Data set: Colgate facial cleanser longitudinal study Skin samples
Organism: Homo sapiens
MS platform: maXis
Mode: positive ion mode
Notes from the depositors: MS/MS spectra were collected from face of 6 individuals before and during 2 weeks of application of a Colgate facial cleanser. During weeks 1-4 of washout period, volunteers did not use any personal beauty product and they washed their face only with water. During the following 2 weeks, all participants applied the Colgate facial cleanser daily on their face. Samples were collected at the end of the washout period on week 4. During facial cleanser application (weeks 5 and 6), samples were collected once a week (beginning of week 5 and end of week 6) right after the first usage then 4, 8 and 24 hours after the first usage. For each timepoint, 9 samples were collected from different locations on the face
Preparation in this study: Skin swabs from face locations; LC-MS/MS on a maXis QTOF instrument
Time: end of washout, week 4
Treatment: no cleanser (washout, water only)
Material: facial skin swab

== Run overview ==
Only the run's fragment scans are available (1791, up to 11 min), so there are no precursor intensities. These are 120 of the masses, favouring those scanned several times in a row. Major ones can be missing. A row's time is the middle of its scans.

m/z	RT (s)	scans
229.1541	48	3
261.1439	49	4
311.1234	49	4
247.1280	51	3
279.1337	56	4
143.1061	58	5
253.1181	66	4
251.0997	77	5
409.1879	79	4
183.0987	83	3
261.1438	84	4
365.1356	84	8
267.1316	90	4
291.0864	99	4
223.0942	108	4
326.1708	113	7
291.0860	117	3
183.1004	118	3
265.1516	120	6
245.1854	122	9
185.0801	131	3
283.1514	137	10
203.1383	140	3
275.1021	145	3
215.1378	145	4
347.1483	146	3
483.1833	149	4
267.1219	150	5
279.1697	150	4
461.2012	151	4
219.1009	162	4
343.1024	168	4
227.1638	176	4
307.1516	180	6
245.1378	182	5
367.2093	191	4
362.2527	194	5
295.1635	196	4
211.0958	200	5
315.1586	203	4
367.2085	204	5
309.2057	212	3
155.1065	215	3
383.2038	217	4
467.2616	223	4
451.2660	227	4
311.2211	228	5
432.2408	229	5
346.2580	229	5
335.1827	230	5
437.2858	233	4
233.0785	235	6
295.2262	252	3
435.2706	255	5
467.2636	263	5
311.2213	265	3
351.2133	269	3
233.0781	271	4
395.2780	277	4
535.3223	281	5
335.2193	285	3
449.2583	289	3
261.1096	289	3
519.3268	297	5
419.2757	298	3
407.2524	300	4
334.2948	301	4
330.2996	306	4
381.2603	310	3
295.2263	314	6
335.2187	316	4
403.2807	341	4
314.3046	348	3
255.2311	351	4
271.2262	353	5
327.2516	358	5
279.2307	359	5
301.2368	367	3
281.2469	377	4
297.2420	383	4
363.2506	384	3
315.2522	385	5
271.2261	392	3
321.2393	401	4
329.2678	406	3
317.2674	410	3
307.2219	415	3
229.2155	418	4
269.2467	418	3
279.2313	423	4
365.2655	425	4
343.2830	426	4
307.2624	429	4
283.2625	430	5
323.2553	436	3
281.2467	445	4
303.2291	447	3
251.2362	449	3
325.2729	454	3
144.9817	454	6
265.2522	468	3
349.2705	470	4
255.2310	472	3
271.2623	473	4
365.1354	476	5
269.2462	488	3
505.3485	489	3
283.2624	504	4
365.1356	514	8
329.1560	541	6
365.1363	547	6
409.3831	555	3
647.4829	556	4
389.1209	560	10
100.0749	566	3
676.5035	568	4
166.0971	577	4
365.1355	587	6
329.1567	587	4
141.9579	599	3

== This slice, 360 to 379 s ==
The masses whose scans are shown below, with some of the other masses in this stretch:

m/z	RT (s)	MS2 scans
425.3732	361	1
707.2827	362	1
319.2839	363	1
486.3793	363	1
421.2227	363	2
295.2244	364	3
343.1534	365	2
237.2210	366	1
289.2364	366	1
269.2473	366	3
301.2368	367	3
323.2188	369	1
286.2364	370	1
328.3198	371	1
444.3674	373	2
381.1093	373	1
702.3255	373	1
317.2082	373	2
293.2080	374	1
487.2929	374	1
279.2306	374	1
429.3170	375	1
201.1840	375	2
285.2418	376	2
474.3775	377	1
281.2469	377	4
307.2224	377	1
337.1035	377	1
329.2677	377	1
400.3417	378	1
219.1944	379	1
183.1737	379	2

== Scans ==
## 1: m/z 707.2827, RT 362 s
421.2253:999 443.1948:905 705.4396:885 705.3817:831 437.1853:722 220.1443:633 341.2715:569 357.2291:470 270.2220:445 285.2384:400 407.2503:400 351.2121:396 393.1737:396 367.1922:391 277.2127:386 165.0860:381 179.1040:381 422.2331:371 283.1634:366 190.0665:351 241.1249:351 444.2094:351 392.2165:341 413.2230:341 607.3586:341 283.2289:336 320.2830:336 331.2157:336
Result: Tentative composition C40H44NaO10+. This ion alone may not settle the call.

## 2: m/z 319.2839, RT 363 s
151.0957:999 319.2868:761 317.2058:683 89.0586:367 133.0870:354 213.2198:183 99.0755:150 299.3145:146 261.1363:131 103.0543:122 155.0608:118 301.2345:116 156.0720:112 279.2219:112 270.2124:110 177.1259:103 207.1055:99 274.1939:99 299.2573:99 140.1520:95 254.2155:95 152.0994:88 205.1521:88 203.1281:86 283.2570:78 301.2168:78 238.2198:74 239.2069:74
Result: Ion C18H39O4+, likely [M+H]+ of C18H38O4; structure open.

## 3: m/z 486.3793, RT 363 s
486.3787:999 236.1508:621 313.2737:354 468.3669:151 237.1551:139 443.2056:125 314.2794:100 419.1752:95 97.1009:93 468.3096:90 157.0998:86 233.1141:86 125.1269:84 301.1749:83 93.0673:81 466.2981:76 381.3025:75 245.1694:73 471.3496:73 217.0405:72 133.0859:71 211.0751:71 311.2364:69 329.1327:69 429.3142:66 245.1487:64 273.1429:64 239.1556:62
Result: Tentative composition C27H52NO6+.

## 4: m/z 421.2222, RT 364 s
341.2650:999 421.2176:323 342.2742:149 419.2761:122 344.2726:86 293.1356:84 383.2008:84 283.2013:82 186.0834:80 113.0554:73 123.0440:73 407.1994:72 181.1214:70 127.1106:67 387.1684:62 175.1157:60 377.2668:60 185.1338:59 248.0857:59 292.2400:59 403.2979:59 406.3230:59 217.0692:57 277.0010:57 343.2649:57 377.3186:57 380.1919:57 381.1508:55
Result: [M+Na]+ of C18H38O7S; a weak lead is 2-[2-(2-dodecoxyethoxy)ethoxy]ethyl hydrogen sulfate, CCCCCCCCCCCCOCCOCCOCCOS(=O)(=O)O or something close to it. This scan alone may not settle the call. Estimated probability 0.68.
Fragment ions: 123.0440: C7H7O2+; 127.1106: C8H15O+; 175.1157: C9H19OS+; 181.1214: C11H17O2+; 341.2650: C18H38NaO4+ loss of SO3; 421.2176: C18H38NaO7S+ (precursor)

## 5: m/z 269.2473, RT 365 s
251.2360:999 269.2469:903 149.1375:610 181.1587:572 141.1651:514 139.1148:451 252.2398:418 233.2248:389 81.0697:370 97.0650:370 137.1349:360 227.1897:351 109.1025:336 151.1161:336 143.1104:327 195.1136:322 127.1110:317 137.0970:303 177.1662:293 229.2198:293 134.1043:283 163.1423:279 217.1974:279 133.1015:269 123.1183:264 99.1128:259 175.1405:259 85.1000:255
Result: Ion formula C17H33O2+; adduct and structure open.

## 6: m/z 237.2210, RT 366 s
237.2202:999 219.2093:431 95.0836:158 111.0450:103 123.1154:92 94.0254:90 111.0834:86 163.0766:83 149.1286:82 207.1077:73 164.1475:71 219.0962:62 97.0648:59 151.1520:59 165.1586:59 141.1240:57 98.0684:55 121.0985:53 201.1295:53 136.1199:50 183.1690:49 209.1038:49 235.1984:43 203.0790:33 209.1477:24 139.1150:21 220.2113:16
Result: Ion formula C16H29O+; adduct and structure open.

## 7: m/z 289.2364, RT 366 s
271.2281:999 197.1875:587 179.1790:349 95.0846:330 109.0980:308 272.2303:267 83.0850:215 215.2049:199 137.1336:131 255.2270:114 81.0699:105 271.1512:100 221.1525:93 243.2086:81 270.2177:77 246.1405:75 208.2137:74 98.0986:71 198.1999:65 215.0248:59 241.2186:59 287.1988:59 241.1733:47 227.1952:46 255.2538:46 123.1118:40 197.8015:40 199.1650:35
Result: Tentatively the lipid MG 13:0 (C16H32O4, [M+H]+). This scan alone may not settle the call. Estimated probability 0.69.
Fragment ions: 81.0699: C6H9+; 83.0850: C6H11+; 95.0846: C7H11+; 137.1336: C10H17+; 179.1790: C13H23+; 271.2281: C16H31O3+ loss of H2O

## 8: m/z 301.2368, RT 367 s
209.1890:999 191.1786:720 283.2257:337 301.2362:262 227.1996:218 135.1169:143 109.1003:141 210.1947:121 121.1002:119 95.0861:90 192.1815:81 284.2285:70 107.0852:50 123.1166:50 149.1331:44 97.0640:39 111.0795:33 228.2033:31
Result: Tentatively the lipid MG 14:1 (C17H32O4, [M+H]+). Estimated probability 0.51.
Fragment ions: 95.0861: C7H11+; 107.0852: C8H11+; 109.1003: C8H13+ loss of C9H20O4; 121.1002: C9H13+; 123.1166: C9H15+ loss of C8H18O4; 135.1169: C10H15+; 149.1331: C11H17+; 191.1786: C14H23+; 209.1890: C14H25O+ loss of C3H8O3; 227.1996: C14H27O2+ loss of C3H6O2; 283.2257: C17H31O3+ loss of H2O; 301.2362: C17H33O4+ (precursor)

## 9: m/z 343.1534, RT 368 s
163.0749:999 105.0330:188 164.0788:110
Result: [M+H]+ of C20H22O5; best candidate, uncertain: Di(propylene glycol) dibenzoate, CC(COCC(C)OC(=O)c1ccccc1)OC(=O)c1ccccc1. Estimated probability 0.61. Likely class: Benzene and substituted derivatives.
Fragment ions: 105.0330: C7H5O+; 163.0749: C10H11O2+ loss of C10H12O3
Chance of each structure for C20H22O5 [M+H]+: Di(propylene glycol) dibenzoate, CC(COCC(C)OC(=O)c1ccccc1)OC(=O)c1ccccc1, p=0.61; 2-(2-benzoyloxypropoxy)propyl benzoate, CC(COC(=O)c1ccccc1)OCC(C)OC(=O)c1ccccc1, p=0.11; 3-(3-benzoyloxypropoxy)propyl benzoate, O=C(OCCCOCCCOC(=O)c1ccccc1)c1ccccc1, p=0.10; 2-(1-benzoyloxypropan-2-yloxy)propyl benzoate, CC(COC(=O)c1ccccc1)OC(C)COC(=O)c1ccccc1, p=0.09; something else, p=0.09

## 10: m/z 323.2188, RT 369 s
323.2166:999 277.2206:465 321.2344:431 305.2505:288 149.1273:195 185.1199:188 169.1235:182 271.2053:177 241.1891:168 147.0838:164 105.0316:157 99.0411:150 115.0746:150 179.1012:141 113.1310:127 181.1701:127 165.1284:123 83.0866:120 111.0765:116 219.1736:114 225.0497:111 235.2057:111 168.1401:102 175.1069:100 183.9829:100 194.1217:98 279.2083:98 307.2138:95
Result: Elutes with scan 8, and the two masses fit one molecule, C17H32O4, as [M+H]+ there and [M+Na]+ here. Going by this scan only: Fragments with one fitting formula: 165.1284 C11H17O+, 149.1273 C6H17N2O2+, 113.1310 C8H17+, 83.0866 C6H11+. No formula scored well. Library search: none.

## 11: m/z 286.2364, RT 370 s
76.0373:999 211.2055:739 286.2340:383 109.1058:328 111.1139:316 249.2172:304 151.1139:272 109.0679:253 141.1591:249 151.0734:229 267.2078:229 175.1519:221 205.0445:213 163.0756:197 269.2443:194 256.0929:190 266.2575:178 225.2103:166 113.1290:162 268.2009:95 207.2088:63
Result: Tentative composition C16H32NO3+. Much of the strong signal is not assigned to this ion.

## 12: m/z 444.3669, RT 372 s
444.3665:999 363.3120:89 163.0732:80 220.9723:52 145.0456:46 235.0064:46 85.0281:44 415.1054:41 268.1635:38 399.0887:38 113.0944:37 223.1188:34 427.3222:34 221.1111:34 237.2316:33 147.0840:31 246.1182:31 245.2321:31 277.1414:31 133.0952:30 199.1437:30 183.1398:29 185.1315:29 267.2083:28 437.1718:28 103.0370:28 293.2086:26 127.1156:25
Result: Lipid: CAR 18:0;O (C25H49NO5, [M+H]+).
Fragment ions: 85.0281: C4H5O2+; 185.1315: C14H17+; 363.3120: C20H43O5+ loss of C5H7N; 444.3665: C25H50NO5+ (precursor)

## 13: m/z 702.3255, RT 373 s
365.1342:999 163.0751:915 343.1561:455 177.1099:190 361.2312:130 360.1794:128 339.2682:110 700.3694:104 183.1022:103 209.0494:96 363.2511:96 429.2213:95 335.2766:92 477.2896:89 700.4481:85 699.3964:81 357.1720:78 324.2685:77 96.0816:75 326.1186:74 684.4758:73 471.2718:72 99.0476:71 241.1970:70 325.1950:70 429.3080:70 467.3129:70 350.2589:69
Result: [2M+NH4]+ of C20H22O5; a weak lead is Di(propylene glycol) dibenzoate, CC(COCC(C)OC(=O)c1ccccc1)OC(=O)c1ccccc1 or something close to it. This ion alone may not settle the call. Estimated probability 0.50.
Fragment ions: 96.0816: C6H10N+; 163.0751: C10H11O2+; 183.1022: C10H15O3+; 324.2685: C23H34N+; 325.1950: C25H25+; 326.1186: C22H16NO2+; 339.2682: C24H35O+; 360.1794: C20H26NO5+; 363.2511: C22H35O4+; 365.1342: C29H17+; 429.2213: C32H29O+; 467.3129: C30H43O4+; 471.2718: C28H39O6+

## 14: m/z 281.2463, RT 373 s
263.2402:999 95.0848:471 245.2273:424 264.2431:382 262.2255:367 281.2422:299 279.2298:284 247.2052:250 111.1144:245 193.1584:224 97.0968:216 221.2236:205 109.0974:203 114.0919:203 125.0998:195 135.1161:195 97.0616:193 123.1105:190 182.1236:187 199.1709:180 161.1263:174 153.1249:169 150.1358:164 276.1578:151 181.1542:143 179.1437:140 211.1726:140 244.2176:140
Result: Ion formula C18H33O2+; adduct and structure open. Much of the strong signal is not assigned to this ion.

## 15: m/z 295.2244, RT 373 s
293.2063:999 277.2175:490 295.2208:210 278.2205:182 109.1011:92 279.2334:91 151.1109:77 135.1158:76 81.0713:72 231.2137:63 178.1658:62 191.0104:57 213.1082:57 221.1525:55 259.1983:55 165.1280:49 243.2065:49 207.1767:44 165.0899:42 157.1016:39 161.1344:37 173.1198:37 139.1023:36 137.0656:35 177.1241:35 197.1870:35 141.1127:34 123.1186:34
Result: Ion formula C18H31O3+; adduct and structure open. This scan alone may not settle the call. Much of the strong signal is not assigned to this ion.

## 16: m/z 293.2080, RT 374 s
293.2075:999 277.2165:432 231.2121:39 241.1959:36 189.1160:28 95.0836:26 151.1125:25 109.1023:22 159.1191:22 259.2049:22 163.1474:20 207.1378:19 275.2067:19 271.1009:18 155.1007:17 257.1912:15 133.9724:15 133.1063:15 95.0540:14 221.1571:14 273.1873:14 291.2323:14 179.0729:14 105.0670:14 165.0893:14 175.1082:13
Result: Ion formula C16H30NaO3+; adduct and structure open. This ion alone may not settle the call.

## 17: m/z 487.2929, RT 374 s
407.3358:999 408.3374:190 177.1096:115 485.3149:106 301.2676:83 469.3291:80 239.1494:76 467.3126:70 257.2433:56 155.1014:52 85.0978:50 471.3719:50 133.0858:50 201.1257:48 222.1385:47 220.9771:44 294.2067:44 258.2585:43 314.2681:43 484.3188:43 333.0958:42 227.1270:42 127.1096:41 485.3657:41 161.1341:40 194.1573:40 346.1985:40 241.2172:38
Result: Tentative composition C30H44ClO3+. This scan alone may not settle the call. Much of the strong signal is not assigned to this ion.

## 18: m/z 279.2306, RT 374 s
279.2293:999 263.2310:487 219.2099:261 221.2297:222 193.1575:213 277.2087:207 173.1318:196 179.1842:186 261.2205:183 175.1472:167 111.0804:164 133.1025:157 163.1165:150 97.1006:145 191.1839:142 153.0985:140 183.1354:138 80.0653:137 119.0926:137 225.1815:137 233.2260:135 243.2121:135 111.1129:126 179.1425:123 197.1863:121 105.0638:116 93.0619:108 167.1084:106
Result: Tentative composition C18H31O2+.

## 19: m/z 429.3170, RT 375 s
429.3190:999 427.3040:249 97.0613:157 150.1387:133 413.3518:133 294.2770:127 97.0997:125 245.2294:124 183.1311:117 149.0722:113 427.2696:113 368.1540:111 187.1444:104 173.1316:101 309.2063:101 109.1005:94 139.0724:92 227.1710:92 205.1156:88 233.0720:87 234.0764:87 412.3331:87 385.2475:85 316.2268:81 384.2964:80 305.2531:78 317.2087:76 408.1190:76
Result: Mass differences fit CH3NO to 384.2964. Fragments with one fitting formula: 97.0997 C7H13+. No formula scored well. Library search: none.

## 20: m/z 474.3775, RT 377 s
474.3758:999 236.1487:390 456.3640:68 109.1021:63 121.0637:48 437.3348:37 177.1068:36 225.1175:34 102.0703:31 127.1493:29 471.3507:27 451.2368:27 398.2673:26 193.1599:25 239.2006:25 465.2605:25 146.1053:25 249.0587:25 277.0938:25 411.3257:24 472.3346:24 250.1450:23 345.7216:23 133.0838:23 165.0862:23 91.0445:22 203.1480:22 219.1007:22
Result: Tentative composition C26H52NO6+. Estimated probability 0.81.
Fragment ions: 109.1021: C8H13+; 121.0637: C8H9O+; 193.1599: C13H21O+; 219.1007: C13H15O3+; 236.1487: C10H22NO5+; 239.2006: C15H27O2+; 250.1450: C14H20NO3+; 456.3640: C26H50NO5+ loss of H2O; 474.3758: C26H52NO6+ (precursor)

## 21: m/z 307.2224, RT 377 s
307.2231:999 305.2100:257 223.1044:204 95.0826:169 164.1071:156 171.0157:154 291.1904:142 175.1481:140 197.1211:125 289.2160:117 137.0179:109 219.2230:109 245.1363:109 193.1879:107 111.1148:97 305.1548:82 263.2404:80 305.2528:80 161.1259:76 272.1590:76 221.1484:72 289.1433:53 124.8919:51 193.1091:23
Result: Ion formula C17H32NaO3+; adduct and structure open. This ion alone may not settle the call.

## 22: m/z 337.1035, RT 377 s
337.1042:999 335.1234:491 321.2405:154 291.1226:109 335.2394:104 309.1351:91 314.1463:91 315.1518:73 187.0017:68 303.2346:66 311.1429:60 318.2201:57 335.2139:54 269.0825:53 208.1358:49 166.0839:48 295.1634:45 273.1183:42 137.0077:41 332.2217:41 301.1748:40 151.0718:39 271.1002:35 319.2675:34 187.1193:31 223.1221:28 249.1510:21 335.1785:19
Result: Tentative composition C18H18NaO5+. This ion alone may not settle the call.

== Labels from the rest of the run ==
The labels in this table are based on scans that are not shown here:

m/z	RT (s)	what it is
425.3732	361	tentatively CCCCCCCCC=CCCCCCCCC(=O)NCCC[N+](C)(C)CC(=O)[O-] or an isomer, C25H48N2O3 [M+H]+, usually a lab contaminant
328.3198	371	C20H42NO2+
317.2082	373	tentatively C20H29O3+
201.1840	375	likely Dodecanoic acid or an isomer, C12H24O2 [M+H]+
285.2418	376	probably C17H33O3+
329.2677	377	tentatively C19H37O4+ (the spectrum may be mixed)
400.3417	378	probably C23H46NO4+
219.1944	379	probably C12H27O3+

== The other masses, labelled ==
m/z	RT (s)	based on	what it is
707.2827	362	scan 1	tentatively C40H44NaO10+
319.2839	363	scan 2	probably C18H38O4 [M+H]+
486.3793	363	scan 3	tentatively C27H52NO6+
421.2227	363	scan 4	tentatively 2-[2-(2-dodecoxyethoxy)ethoxy]ethyl hydrogen sulfate or an isomer, C18H38O7S [M+Na]+, usually a lab contaminant
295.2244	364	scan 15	probably C18H31O3+ (the spectrum may be mixed)
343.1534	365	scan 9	tentatively Di(propylene glycol) dibenzoate, C20H22O5 [M+H]+, usually a lab contaminant
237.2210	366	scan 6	probably C16H29O+
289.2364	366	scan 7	tentatively MG 13:0, C16H32O4 [M+H]+, often an added standard
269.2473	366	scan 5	probably C17H33O2+
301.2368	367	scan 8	tentatively MG 14:1, C17H32O4 [M+H]+
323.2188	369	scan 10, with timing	probably [M+Na]+ of the molecule that gives 301.2368 (tentatively MG 14:1)
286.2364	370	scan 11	tentatively C16H32NO3+ (the spectrum may be mixed)
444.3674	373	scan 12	CAR 18:0;O, C25H49NO5 [M+H]+
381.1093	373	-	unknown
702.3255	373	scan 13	tentatively Di(propylene glycol) dibenzoate or an isomer, C20H22O5 [2M+NH4]+, usually a lab contaminant
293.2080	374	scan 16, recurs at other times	probably C16H30NaO3+ (perhaps background, or a peak's tail)
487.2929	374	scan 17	tentatively C30H44ClO3+ (the spectrum may be mixed)
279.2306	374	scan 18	tentatively C18H31O2+
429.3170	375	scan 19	unknown
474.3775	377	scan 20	tentatively C26H52NO6+
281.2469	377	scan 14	probably C18H33O2+ (the spectrum may be mixed)
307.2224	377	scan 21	probably C17H32NaO3+
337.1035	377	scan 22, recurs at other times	tentatively C18H18NaO5+ (perhaps background, or a peak's tail)
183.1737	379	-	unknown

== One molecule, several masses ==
- At 367 s, 2 masses probably come from one molecule, tentatively MG 14:1 (C17H32O4): 301.2368 [M+H]+ and 323.2188 [M+Na]+.